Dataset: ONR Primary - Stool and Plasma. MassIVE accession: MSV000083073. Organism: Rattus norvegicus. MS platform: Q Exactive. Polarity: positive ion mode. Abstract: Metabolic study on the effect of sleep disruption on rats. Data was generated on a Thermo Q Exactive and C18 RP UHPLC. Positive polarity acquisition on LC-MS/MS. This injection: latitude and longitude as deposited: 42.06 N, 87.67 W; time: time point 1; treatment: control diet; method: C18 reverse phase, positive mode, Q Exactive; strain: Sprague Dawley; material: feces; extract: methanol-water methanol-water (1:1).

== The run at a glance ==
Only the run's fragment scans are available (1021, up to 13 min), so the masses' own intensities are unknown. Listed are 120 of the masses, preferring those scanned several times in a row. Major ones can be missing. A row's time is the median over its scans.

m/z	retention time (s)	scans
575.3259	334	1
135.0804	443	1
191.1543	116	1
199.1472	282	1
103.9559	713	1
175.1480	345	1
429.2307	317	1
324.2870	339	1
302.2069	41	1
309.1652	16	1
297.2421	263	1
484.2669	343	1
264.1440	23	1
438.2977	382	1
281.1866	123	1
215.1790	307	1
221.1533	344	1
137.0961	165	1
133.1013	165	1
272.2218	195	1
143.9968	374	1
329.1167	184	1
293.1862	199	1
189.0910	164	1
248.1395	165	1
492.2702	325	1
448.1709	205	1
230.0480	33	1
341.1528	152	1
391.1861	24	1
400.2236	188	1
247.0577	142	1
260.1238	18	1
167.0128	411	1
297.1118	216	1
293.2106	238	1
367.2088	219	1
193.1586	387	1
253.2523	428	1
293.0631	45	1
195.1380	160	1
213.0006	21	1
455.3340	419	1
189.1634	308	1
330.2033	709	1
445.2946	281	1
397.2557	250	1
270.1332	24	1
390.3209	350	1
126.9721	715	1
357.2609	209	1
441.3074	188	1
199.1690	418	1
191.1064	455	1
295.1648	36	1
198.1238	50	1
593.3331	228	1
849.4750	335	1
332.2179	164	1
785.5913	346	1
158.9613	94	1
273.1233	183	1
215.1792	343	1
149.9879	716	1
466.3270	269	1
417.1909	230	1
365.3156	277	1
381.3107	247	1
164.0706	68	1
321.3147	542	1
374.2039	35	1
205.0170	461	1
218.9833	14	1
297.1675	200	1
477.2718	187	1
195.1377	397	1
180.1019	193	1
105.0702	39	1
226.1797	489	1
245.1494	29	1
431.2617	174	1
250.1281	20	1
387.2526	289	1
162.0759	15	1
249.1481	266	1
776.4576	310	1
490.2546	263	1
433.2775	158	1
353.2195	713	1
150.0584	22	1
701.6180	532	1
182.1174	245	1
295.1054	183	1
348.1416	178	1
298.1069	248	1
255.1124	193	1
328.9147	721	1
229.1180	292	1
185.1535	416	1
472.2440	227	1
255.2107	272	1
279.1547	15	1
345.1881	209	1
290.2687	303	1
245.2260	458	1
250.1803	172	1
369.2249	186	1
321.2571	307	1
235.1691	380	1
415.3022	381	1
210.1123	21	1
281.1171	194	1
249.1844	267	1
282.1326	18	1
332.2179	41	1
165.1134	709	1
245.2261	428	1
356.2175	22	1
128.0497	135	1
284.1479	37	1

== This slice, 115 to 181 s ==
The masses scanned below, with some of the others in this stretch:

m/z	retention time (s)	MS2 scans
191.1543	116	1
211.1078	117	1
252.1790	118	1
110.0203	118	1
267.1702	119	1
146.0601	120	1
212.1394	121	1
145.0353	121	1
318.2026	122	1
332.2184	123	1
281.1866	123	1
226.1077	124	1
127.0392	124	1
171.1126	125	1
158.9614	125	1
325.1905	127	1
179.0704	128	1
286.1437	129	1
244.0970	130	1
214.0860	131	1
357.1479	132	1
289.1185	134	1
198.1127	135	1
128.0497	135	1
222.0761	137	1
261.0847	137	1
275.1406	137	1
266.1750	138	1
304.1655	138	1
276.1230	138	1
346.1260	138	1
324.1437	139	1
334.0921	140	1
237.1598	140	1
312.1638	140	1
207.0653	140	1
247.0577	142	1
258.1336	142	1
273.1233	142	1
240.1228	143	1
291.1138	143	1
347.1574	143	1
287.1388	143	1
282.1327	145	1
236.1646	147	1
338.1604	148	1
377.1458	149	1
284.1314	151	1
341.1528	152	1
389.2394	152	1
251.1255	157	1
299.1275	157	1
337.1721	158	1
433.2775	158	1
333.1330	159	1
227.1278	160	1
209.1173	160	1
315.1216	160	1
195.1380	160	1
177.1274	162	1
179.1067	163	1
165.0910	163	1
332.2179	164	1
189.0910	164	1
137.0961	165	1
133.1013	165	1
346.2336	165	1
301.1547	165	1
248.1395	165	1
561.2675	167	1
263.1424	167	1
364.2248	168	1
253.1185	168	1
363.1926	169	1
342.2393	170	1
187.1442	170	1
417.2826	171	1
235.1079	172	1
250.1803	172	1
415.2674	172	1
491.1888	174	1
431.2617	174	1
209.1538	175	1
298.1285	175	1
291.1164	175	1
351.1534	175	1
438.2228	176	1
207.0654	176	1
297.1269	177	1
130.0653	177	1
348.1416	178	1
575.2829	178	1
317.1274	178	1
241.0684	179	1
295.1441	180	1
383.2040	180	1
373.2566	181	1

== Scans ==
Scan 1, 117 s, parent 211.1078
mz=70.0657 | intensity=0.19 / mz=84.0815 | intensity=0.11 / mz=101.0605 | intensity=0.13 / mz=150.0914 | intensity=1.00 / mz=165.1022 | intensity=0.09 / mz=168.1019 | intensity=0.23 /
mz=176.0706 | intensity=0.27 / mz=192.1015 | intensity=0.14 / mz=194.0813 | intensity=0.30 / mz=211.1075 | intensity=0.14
The ion is C10H15N2O3+.
Peaks:
211.1075: C10H15N2O3+ (precursor)
194.0813: C10H12NO3+ (loss of NH3)
176.0706: C10H10NO2+ (loss of H2O + NH3)
168.1019: C9H14NO2+ (loss of HNCO)
165.1022: C9H13N2O+ (loss of CH2O2)
150.0914: C9H12NO+ (loss of CH3NO2)
101.0605: C5H9O2+
84.0815: C5H10N+
70.0657: C4H8N+

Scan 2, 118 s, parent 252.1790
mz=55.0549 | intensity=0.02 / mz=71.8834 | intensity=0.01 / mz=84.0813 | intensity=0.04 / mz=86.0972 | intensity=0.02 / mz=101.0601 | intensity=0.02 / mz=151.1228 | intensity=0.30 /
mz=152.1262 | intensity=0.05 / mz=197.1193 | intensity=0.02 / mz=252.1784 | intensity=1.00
Best ion formula, uncertain: C14H23N2O2+. The selected precursor is its M+1 isotope peak.

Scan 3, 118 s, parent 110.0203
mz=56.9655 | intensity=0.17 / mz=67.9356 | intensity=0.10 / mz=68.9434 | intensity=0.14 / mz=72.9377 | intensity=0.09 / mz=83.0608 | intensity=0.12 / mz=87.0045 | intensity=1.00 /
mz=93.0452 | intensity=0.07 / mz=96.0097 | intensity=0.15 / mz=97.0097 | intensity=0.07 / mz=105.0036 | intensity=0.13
Likely inorganic or metal-containing ion. This scan alone may not settle the call.

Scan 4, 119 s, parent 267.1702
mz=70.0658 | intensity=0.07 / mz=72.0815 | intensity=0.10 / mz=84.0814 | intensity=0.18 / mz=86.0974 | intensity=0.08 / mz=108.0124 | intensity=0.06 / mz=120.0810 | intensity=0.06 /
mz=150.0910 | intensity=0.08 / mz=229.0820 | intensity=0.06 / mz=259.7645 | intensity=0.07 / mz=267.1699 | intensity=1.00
Best ion formula, uncertain: C14H23N2O3+. This scan alone may not settle the call.
Peaks:
267.1699: C14H23N2O3+ (precursor)
150.0910: C9H12NO+
120.0810: C8H10N+
86.0974: C5H12N+
84.0814: C5H10N+
72.0815: C4H10N+
70.0658: C4H8N+

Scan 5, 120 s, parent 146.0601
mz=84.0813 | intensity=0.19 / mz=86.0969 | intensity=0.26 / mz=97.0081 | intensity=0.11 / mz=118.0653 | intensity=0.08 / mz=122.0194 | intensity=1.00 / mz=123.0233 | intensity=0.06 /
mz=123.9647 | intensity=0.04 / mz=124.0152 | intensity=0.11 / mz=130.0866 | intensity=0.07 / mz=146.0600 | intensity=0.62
The ion is C9H8NO+. Possibly formed in the source. Much of the strong signal is not assigned to this ion.

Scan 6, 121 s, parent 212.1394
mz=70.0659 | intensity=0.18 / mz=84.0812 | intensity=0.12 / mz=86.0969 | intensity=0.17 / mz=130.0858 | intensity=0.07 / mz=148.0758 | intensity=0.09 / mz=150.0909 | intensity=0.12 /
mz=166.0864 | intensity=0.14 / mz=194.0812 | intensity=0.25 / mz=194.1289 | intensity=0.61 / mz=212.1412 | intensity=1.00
Best ion formula, uncertain: C10H18N3O2+. This ion alone may not settle the call.
Peaks:
212.1412: C10H18N3O2+ (precursor)
194.1289: C10H16N3O+ (loss of H2O)
166.0864: C9H12NO2+ (loss of CH6N2)
150.0909: C9H12NO+ (loss of CH6N2O)
148.0758: C9H10NO+
130.0858: C6H12NO2+ (loss of C4H6N2)
86.0969: C5H12N+
84.0812: C5H10N+
70.0659: C4H8N+

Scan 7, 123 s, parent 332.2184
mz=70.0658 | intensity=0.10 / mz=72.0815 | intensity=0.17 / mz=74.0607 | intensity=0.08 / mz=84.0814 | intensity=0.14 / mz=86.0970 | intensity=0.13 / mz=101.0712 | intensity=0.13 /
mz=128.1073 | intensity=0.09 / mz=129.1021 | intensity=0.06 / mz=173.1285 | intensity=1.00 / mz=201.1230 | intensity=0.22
Likely formula C15H29N3O5 ([M+H]+, ion C15H30N3O5+).
Peaks:
201.1230: C9H17N2O3+
173.1285: C8H17N2O2+
129.1021: C6H13N2O+
128.1073: C7H14NO+
101.0712: C4H9N2O+
86.0970: C5H12N+
84.0814: C5H10N+
74.0607: C3H8NO+
72.0815: C4H10N+
70.0658: C4H8N+
Possible structures for C15H29N3O5 [M+H]+ (probability):
Thr-Val-Leu, CC(C)CC(NC(=O)C(NC(=O)C(N)C(C)O)C(C)C)C(=O)O, p=0.20
Thr-Val-Ile, CCC(C)C(NC(=O)C(NC(=O)C(N)C(C)O)C(C)C)C(=O)O, p=0.14
not listed, p=0.66

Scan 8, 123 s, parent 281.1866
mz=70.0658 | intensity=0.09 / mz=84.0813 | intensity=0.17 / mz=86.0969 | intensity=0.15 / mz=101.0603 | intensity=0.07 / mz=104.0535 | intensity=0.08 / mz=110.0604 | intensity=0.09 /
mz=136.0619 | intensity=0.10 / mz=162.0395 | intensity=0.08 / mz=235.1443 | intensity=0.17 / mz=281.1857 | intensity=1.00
Best ion formula, uncertain: C15H25N2O3+. This scan alone may not settle the call.
Peaks:
281.1857: C15H25N2O3+ (precursor)
235.1443: C13H19N2O2+ (loss of C2H6O)
110.0604: C6H8NO+
101.0603: C5H9O2+
86.0969: C5H12N+
84.0813: C5H10N+
70.0658: C4H8N+

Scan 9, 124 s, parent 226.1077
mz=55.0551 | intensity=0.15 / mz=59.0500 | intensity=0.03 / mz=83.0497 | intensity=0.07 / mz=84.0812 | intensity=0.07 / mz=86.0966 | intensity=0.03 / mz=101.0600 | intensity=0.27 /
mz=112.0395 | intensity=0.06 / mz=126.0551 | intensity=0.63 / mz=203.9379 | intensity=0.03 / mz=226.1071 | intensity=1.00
Best ion formula, uncertain: C11H16NO4+. This scan alone may not settle the call.
Peaks:
226.1071: C11H16NO4+ (precursor)
126.0551: C6H8NO2+
112.0395: C5H6NO2+
101.0600: C5H9O2+
86.0966: C5H12N+
84.0812: C5H10N+
83.0497: C5H7O+
59.0500: C3H7O+
55.0551: C4H7+

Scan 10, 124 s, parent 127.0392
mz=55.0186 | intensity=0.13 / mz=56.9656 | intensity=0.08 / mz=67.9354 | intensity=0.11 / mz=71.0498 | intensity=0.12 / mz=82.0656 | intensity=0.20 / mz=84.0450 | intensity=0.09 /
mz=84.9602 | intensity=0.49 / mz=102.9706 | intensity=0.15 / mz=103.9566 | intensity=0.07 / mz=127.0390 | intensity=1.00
The ion is C6H7O3+. This scan alone may not settle the call.

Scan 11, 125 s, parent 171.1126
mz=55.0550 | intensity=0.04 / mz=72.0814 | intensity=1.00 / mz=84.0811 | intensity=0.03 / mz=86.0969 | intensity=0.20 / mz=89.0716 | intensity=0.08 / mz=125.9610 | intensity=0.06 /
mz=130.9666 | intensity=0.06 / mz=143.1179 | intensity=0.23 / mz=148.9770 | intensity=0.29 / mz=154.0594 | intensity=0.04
Likely formula C8H14N2O2 ([M+H]+, ion C8H15N2O2+).
Peaks:
143.1179: C7H15N2O+ (loss of CO)
89.0716: C3H9N2O+ (loss of C5H6O)
86.0969: C5H12N+ (loss of C3H3NO2)
72.0814: C4H10N+ (loss of C4H5NO2)
Possible structures for C8H14N2O2 [M+H]+ (probability):
2-methyl-5-propan-2-yl-2,5-dihydropyrazine-3,6-diol, CC1N=C(O)C(C(C)C)N=C1O, p=0.10
3-(2-methylpropyl)piperazine-2,5-dione, CC(C)CC1NC(=O)CNC1=O, p=0.04
not listed, p=0.86

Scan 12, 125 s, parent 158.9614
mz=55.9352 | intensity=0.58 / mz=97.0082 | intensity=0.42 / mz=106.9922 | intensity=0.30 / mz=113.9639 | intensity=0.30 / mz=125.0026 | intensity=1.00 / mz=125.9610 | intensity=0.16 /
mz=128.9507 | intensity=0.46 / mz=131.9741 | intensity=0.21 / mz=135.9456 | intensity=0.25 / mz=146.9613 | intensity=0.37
Likely salt cluster ion.

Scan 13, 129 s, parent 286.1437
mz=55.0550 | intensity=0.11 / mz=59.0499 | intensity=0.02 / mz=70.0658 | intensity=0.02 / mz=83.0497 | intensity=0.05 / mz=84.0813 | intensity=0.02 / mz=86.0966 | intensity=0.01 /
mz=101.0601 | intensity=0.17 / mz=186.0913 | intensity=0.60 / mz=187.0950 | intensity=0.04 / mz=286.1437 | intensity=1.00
The ion is C17H20NO3+.
Peaks:
286.1437: C17H20NO3+ (precursor)
186.0913: C12H12NO+
101.0601: C5H9O2+
83.0497: C5H7O+
55.0550: C4H7+

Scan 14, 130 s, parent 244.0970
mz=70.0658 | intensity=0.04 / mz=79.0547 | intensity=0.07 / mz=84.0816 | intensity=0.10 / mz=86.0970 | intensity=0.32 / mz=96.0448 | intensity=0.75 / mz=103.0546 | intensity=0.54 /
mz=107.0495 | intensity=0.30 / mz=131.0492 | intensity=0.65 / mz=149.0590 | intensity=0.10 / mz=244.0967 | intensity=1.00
The ion is C14H14NO3+.
Peaks:
244.0967: C14H14NO3+ (precursor)
149.0590: C9H9O2+ (loss of C5H5NO)
131.0492: C9H7O+
107.0495: C7H7O+
103.0546: C8H7+
96.0448: C5H6NO+
79.0547: C6H7+
70.0658: C4H8N+

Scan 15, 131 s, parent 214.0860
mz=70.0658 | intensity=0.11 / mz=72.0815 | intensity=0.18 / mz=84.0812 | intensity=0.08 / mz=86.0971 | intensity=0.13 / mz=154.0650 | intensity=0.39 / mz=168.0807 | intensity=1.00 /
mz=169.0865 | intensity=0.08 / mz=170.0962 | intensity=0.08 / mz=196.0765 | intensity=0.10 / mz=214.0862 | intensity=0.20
The ion is C13H12NO2+.
Peaks:
214.0862: C13H12NO2+ (precursor)
196.0765: C13H10NO+ (loss of H2O)
170.0962: C12H12N+ (loss of CO2)
168.0807: C12H10N+ (loss of CH2O2)
154.0650: C11H8N+ (loss of C2H4O2)

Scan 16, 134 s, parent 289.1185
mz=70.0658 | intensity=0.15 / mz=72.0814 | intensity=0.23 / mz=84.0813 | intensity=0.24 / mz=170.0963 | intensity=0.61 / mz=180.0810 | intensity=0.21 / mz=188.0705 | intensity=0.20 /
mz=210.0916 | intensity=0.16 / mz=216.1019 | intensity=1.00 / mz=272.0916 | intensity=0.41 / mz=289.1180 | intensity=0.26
Likely formula C15H16N2O4 ([M+H]+, ion C15H17N2O4+).
Peaks:
289.1180: C15H17N2O4+ (precursor)
272.0916: C15H14NO4+ (loss of NH3)
216.1019: C13H14NO2+ (loss of C2H3NO2)
210.0916: C14H12NO+ (loss of CH5NO3)
188.0705: C11H10NO2+
180.0810: C13H10N+
170.0963: C12H12N+
84.0813: C5H10N+
72.0814: C4H10N+
70.0658: C4H8N+
Possible structures for C15H16N2O4 [M+H]+ (probability):
O=C(O)CCC1NC(C(=O)O)Cc2c1[nH]c1ccccc21, p=0.27
not listed, p=0.73

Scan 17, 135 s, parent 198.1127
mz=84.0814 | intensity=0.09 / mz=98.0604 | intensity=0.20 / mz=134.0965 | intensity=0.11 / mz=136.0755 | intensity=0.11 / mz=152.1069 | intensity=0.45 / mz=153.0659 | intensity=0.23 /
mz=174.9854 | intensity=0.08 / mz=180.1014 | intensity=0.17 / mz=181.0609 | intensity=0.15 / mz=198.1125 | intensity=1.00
The ion is C10H16NO3+.
Peaks:
198.1125: C10H16NO3+ (precursor)
180.1014: C10H14NO2+ (loss of H2O)
152.1069: C9H14NO+ (loss of CH2O2)
136.0755: C8H10NO+ (loss of C2H6O2)
134.0965: C9H12N+ (loss of CH2O2 + H2O)
98.0604: C5H8NO+
84.0814: C5H10N+

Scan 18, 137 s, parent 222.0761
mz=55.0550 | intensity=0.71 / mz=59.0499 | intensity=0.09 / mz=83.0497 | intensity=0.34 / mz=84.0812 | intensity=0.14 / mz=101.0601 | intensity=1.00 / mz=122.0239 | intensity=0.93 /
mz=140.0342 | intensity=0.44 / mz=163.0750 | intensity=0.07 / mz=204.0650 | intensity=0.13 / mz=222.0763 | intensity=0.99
The ion is C11H12NO4+. This ion alone may not settle the call.
Peaks:
222.0763: C11H12NO4+ (precursor)
204.0650: C11H10NO3+ (loss of H2O)
163.0750: C10H11O2+ (loss of CHNO2)
140.0342: C6H6NO3+ (loss of C5H6O)
122.0239: C6H4NO2+
101.0601: C5H9O2+
83.0497: C5H7O+
59.0499: C3H7O+
55.0550: C4H7+

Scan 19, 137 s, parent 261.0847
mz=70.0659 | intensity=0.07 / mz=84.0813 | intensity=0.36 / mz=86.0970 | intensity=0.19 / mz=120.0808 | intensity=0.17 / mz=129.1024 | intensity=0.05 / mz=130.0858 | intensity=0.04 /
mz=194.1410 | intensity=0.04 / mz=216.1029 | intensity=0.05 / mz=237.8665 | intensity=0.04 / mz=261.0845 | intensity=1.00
The ion is C11H14N2NaO4+. This ion alone may not settle the call.
Peaks:
261.0845: C11H14N2NaO4+ (precursor)
130.0858: C6H12NO2+
120.0808: C8H10N+
86.0970: C5H12N+
84.0813: C5H10N+
70.0659: C4H8N+

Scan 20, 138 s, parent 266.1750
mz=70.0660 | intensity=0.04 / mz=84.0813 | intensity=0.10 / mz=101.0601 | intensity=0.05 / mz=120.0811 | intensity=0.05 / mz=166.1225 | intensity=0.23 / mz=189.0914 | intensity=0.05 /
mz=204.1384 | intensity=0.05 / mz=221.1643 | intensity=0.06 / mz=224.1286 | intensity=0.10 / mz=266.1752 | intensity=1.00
The ion is C15H24NO3+.
Peaks:
266.1752: C15H24NO3+ (precursor)
224.1286: C12H18NO3+ (loss of C3H6)
204.1384: C13H18NO+ (loss of C2H6O2)
189.0914: C12H13O2+
166.1225: C10H16NO+
120.0811: C8H10N+
101.0601: C5H9O2+
84.0813: C5H10N+
70.0660: C4H8N+

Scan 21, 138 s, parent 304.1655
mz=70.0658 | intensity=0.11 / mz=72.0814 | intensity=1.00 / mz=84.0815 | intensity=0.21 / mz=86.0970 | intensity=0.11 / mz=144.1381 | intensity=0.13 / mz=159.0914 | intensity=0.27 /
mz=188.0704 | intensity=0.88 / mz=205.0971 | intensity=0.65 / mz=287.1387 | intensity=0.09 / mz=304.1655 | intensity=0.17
[M+H]+, C16H21N3O3, CC(C)C(N)C(=O)NC(Cc1c[nH]c2ccccc12)C(=O)O, Val-trp [level 2].
Peaks:
304.1655: C16H22N3O3+ (precursor)
287.1387: C16H19N2O3+ (loss of NH3)
205.0971: C11H13N2O2+ (loss of C5H9NO)
188.0704: C11H10NO2+
159.0914: C10H11N2+ tryptophan immonium
86.0970: C5H12N+
84.0815: C5H10N+
72.0814: C4H10N+ valine immonium
70.0658: C4H8N+

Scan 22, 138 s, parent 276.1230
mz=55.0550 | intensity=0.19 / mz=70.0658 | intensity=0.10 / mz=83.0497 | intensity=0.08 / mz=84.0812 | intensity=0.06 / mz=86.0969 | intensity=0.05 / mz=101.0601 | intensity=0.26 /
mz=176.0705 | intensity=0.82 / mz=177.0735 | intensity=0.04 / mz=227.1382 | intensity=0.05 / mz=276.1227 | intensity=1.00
The ion is C15H18NO4+.
Peaks:
276.1227: C15H18NO4+ (precursor)
176.0705: C10H10NO2+
101.0601: C5H9O2+
86.0969: C5H12N+
84.0812: C5H10N+
83.0497: C5H7O+
70.0658: C4H8N+
55.0550: C4H7+

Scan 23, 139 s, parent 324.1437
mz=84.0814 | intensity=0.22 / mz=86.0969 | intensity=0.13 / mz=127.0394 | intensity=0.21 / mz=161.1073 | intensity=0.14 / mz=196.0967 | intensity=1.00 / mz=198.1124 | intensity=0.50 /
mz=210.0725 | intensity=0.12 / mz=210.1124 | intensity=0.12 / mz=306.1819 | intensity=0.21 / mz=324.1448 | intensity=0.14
Best ion formula, uncertain: C16H22NO6+.
Peaks:
324.1448: C16H22NO6+ (precursor)
210.1124: C11H16NO3+
198.1124: C10H16NO3+
196.0967: C10H14NO3+
127.0394: C6H7O3+
86.0969: C5H12N+
84.0814: C5H10N+

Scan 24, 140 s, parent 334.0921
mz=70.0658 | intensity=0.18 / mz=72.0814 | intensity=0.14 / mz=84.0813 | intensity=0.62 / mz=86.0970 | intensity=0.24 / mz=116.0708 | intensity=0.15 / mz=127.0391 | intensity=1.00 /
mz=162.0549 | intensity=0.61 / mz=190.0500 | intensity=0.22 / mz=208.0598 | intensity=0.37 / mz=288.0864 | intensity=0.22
Level 4: C16H15NO7 | [M+H]+.
Peaks:
288.0864: C15H14NO5+ (loss of CH2O2)
190.0500: C10H8NO3+
162.0549: C9H8NO2+
127.0391: C6H7O3+
116.0708: C5H10NO2+
84.0813: C5H10N+
72.0814: C4H10N+
70.0658: C4H8N+

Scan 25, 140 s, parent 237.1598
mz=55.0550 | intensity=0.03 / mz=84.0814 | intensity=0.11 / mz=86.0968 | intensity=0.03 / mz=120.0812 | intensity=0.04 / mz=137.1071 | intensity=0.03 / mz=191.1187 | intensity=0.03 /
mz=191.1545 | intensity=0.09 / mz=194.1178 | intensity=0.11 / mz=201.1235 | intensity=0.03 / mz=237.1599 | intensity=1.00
Likely formula C13H20N2O2 ([M+H]+, ion C13H21N2O2+).
Peaks:
237.1599: C13H21N2O2+ (precursor)
194.1178: C11H16NO2+ (loss of C2H5N)
191.1545: C12H19N2+ (loss of CH2O2)
191.1187: C11H15N2O+ (loss of C2H6O)
137.1071: C8H13N2+
120.0812: C8H10N+
86.0968: C5H12N+
84.0814: C5H10N+
55.0550: C4H7+

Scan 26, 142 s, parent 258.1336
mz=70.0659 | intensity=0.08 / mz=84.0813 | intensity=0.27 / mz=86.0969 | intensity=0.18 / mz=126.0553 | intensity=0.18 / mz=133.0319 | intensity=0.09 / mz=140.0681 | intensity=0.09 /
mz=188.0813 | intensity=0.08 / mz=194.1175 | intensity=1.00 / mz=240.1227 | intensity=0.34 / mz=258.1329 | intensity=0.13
The ion is C12H20NO5+. This ion alone may not settle the call.
Peaks:
258.1329: C12H20NO5+ (precursor)
240.1227: C12H18NO4+ (loss of H2O)
194.1175: C11H16NO2+ (loss of CH2O2 + H2O)
126.0553: C6H8NO2+
86.0969: C5H12N+
84.0813: C5H10N+
70.0659: C4H8N+

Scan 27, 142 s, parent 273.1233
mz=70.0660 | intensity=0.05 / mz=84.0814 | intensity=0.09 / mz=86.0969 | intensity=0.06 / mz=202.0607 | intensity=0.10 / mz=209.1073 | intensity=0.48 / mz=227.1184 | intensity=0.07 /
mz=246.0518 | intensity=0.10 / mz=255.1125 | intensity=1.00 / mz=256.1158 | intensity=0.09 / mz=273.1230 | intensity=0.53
Likely formula C15H16N2O3 ([M+H]+, ion C15H17N2O3+).
Peaks:
273.1230: C15H17N2O3+ (precursor)
255.1125: C15H15N2O2+ (loss of H2O)
227.1184: C14H15N2O+ (loss of CH2O2)
209.1073: C14H13N2+ (loss of CH2O2 + H2O)
86.0969: C5H12N+
84.0814: C5H10N+
70.0660: C4H8N+

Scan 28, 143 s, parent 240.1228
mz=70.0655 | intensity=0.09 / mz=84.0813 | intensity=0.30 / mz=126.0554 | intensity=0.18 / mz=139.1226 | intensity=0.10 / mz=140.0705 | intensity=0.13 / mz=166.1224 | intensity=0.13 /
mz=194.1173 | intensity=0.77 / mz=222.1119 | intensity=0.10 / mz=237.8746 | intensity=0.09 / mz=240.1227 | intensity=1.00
The ion is C12H18NO4+.
Peaks:
240.1227: C12H18NO4+ (precursor)
194.1173: C11H16NO2+ (loss of CH2O2)
166.1224: C10H16NO+ (loss of C2H2O3)
140.0705: C7H10NO2+
126.0554: C6H8NO2+
84.0813: C5H10N+
70.0655: C4H8N+

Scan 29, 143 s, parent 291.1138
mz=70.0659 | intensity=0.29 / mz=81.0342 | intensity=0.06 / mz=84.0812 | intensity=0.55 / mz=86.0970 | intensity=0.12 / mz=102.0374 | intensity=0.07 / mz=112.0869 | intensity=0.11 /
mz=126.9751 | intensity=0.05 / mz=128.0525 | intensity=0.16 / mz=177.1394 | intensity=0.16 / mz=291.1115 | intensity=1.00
By mass alone: 112.0869 C5H10N3+, 86.0970 C5H12N+, 84.0812 C5H10N+, 81.0342 C5H5O+. Possible markers: 86.0970 (leucine or isoleucine immonium), 84.0812 (lysine or pipecolate immonium).

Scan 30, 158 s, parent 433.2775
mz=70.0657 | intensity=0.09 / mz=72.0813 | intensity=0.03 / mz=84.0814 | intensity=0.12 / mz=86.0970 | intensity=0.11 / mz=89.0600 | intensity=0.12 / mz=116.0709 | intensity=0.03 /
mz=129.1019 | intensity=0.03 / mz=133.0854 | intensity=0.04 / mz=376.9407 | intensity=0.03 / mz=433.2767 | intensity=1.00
By mass alone: 116.0709 C5H10NO2+, 89.0600 C4H9O2+, 86.0970 C5H12N+, 84.0814 C5H10N+, 72.0813 C4H10N+, 70.0657 C4H8N+. Possible markers: 89.0600 (polyethylene glycol unit), 86.0970 (leucine or isoleucine immonium), 84.0814 (lysine or pipecolate immonium).

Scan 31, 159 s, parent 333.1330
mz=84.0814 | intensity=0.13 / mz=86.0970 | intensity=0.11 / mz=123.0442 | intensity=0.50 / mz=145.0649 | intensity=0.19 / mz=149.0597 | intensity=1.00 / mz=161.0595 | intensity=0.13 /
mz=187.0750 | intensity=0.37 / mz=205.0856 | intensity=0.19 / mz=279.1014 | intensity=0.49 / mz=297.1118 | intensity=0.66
Mass differences fit 2 H2O to 297.1118, 3 H2O to 279.1014, C6H10O4 to 187.0750. By mass alone: 123.0442 C7H7O2+, 86.0970 C5H12N+, 84.0814 C5H10N+.

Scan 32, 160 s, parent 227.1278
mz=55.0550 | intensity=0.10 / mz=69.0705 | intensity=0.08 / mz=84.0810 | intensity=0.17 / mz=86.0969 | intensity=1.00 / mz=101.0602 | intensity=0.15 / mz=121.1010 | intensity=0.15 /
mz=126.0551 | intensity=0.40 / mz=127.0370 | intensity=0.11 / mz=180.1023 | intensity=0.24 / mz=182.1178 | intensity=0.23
By mass alone: 121.1010 C9H13+, 101.0602 C5H9O2+, 86.0969 C5H12N+, 84.0810 C5H10N+, 69.0705 C5H9+. Possible markers: 86.0969 (leucine or isoleucine immonium), 84.0810 (lysine or pipecolate immonium).

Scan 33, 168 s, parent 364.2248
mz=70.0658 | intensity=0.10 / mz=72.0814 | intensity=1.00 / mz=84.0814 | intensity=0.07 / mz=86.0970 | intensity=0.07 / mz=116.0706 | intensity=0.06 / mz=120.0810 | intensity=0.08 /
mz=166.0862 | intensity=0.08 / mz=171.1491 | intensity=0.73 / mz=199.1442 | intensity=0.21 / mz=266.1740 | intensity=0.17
By mass alone: 171.1491 C9H19N2O+, 120.0810 C8H10N+, 116.0706 C5H10NO2+, 86.0970 C5H12N+, 84.0814 C5H10N+, 72.0814 C4H10N+, 70.0658 C4H8N+.

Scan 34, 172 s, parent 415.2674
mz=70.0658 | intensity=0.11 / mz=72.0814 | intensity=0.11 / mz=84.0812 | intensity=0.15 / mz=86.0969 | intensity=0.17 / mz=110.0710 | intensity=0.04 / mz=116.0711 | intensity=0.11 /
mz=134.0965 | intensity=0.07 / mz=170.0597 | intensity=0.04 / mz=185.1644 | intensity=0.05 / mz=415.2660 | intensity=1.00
By mass alone: 134.0965 C9H12N+, 116.0711 C5H10NO2+, 110.0710 C5H8N3+, 86.0969 C5H12N+, 84.0812 C5H10N+, 72.0814 C4H10N+, 70.0658 C4H8N+. Possible markers: 110.0710 (histidine immonium), 86.0969 (leucine or isoleucine immonium), 84.0812 (lysine or pipecolate immonium).

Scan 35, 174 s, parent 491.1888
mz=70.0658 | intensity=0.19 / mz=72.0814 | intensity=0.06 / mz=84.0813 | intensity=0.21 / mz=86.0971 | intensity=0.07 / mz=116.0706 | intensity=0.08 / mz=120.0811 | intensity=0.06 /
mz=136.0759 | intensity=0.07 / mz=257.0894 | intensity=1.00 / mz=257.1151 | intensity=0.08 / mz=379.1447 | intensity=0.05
Best ion formula, uncertain: C24H28N4NaO6+.
Peaks:
257.1151: C14H18NaO3+
136.0759: C8H10NO+
120.0811: C8H10N+
116.0706: C5H10NO2+
86.0971: C5H12N+
84.0813: C5H10N+
72.0814: C4H10N+
70.0658: C4H8N+

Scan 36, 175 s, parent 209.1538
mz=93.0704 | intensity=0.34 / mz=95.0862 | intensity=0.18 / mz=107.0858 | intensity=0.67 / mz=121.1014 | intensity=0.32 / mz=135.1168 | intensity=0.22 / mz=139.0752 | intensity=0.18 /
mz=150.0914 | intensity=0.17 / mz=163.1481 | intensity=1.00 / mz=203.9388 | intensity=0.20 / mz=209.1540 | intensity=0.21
Mass differences fit CH2O2 to 163.1481. By mass alone: 163.1481 C12H19+, 150.0914 C9H12NO+, 135.1168 C10H15+, 121.1014 C9H13+, 107.0858 C8H11+, 95.0862 C7H11+, 93.0704 C7H9+.

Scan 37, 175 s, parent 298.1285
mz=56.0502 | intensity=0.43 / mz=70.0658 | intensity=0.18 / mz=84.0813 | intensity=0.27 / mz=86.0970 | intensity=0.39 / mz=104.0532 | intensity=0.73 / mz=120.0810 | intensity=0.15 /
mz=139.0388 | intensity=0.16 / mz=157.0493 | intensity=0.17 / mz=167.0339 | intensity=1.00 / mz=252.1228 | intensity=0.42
Best ion formula, uncertain: C14H20NO6+. Class: Carboxylic acids and derivatives.
Peaks:
252.1228: C13H18NO4+ (loss of CH2O2)
167.0339: C8H7O4+
157.0493: C7H9O4+
139.0388: C7H7O3+
120.0810: C8H10N+
86.0970: C5H12N+
84.0813: C5H10N+
70.0658: C4H8N+
56.0502: C3H6N+

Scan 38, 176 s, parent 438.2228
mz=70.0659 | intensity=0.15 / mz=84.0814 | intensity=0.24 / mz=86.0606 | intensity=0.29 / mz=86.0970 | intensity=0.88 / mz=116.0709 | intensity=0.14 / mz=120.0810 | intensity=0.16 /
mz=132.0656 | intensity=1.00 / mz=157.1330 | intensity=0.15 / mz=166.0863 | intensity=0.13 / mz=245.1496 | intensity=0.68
Tentative formulas, best first: C21H32N3O7+ 0.45. By mass alone: 132.0656 C5H10NO3+, 120.0810 C8H10N+, 116.0709 C5H10NO2+, 86.0970 C5H12N+, 86.0606 C4H8NO+, 84.0814 C5H10N+. Possible markers: 120.0810 (phenylalanine immonium), 86.0970 (leucine or isoleucine immonium), 84.0814 (lysine or pipecolate immonium).

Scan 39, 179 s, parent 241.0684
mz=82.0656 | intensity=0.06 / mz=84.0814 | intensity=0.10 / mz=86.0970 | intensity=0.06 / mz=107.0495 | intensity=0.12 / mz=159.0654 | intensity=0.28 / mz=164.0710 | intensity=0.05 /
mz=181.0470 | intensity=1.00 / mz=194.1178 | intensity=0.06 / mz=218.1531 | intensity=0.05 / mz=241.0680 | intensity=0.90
Mass differences fit C2H4O2 to 181.0470. By mass alone: 159.0654 C7H11O4+, 82.0656 C5H8N+.

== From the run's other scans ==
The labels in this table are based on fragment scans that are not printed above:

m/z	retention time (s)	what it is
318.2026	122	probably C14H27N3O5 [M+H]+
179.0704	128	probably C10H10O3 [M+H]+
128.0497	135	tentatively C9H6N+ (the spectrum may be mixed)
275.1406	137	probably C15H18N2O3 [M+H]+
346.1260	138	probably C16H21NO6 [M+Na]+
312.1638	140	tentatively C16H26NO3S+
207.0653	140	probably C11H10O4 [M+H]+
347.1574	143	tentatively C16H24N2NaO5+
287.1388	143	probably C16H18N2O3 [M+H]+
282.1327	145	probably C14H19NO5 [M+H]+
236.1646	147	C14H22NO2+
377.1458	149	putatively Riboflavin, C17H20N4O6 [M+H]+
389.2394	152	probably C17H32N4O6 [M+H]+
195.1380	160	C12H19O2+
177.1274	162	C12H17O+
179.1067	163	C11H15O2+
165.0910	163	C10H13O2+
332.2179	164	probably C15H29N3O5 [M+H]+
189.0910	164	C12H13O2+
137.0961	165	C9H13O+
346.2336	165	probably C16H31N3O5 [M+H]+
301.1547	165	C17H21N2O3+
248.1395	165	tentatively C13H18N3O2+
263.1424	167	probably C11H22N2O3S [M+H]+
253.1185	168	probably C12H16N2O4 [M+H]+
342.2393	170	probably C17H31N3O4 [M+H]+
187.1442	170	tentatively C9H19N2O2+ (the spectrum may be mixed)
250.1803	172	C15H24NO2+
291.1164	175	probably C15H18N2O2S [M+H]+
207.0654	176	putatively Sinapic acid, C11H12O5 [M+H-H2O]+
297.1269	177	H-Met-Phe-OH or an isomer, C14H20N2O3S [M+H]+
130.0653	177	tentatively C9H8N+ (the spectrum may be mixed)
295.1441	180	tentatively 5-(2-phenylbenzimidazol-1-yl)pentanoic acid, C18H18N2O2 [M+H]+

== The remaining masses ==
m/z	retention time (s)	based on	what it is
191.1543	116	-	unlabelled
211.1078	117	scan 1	C10H15N2O3+
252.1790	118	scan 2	perhaps an isotope peak of C14H23N2O2+
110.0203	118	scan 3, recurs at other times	probably an inorganic or metal-containing ion (perhaps background, or a peak's tail)
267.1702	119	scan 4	tentatively C14H23N2O3+
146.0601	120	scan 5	probably C9H8NO+ (the spectrum may be mixed)
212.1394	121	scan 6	tentatively C10H18N3O2+
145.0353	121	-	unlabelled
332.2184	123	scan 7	probably C15H29N3O5 [M+H]+
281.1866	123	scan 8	tentatively C15H25N2O3+
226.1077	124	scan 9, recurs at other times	tentatively C11H16NO4+ (perhaps background, or a peak's tail)
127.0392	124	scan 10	probably C6H7O3+
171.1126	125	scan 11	probably C8H14N2O2 [M+H]+
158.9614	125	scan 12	probably a salt cluster ion
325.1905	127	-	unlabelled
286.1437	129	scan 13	C17H20NO3+
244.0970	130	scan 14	C14H14NO3+
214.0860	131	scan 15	C13H12NO2+
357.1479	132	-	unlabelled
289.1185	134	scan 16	probably C15H16N2O4 [M+H]+
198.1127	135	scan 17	C10H16NO3+
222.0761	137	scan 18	probably C11H12NO4+
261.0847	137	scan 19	probably C11H14N2NaO4+
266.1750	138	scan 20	C15H24NO3+
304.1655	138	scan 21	putatively Val-trp, C16H21N3O3 [M+H]+
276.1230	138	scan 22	C15H18NO4+
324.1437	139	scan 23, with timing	probably [M+H]+ of the molecule that gives 346.1260 (C16H21NO6)
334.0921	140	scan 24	probably C16H15NO7 [M+H]+
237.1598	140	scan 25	probably C13H20N2O2 [M+H]+
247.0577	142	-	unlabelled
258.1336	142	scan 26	probably C12H20NO5+
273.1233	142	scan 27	probably C15H16N2O3 [M+H]+
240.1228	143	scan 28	C12H18NO4+
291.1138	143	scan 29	unlabelled
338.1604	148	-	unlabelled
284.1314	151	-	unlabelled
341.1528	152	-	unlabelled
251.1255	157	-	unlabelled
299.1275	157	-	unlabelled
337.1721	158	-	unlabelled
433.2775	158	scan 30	unlabelled
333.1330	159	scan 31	unlabelled
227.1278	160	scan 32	unlabelled
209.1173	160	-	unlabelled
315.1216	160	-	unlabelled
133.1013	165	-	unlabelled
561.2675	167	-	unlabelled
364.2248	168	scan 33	unlabelled
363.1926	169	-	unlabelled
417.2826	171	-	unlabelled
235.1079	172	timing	probably [M+H-H2O]+ of the molecule that gives 253.1185 (C12H16N2O4)
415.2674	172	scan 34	unlabelled
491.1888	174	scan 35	tentatively C24H28N4NaO6+
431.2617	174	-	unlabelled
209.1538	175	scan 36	unlabelled
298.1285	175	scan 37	tentatively C14H20NO6+
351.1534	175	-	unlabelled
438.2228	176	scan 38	unlabelled
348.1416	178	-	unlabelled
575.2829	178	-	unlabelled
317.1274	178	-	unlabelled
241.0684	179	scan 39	unlabelled
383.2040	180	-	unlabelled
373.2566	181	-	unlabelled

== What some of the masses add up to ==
- At 138 s, 2 masses probably come from one molecule, C16H21NO6: 346.1260 [M+Na]+ and 324.1437 [M+H]+.
- At 168 s, 2 masses probably come from one molecule, C12H16N2O4: 253.1185 [M+H]+ and 235.1079 [M+H-H2O]+.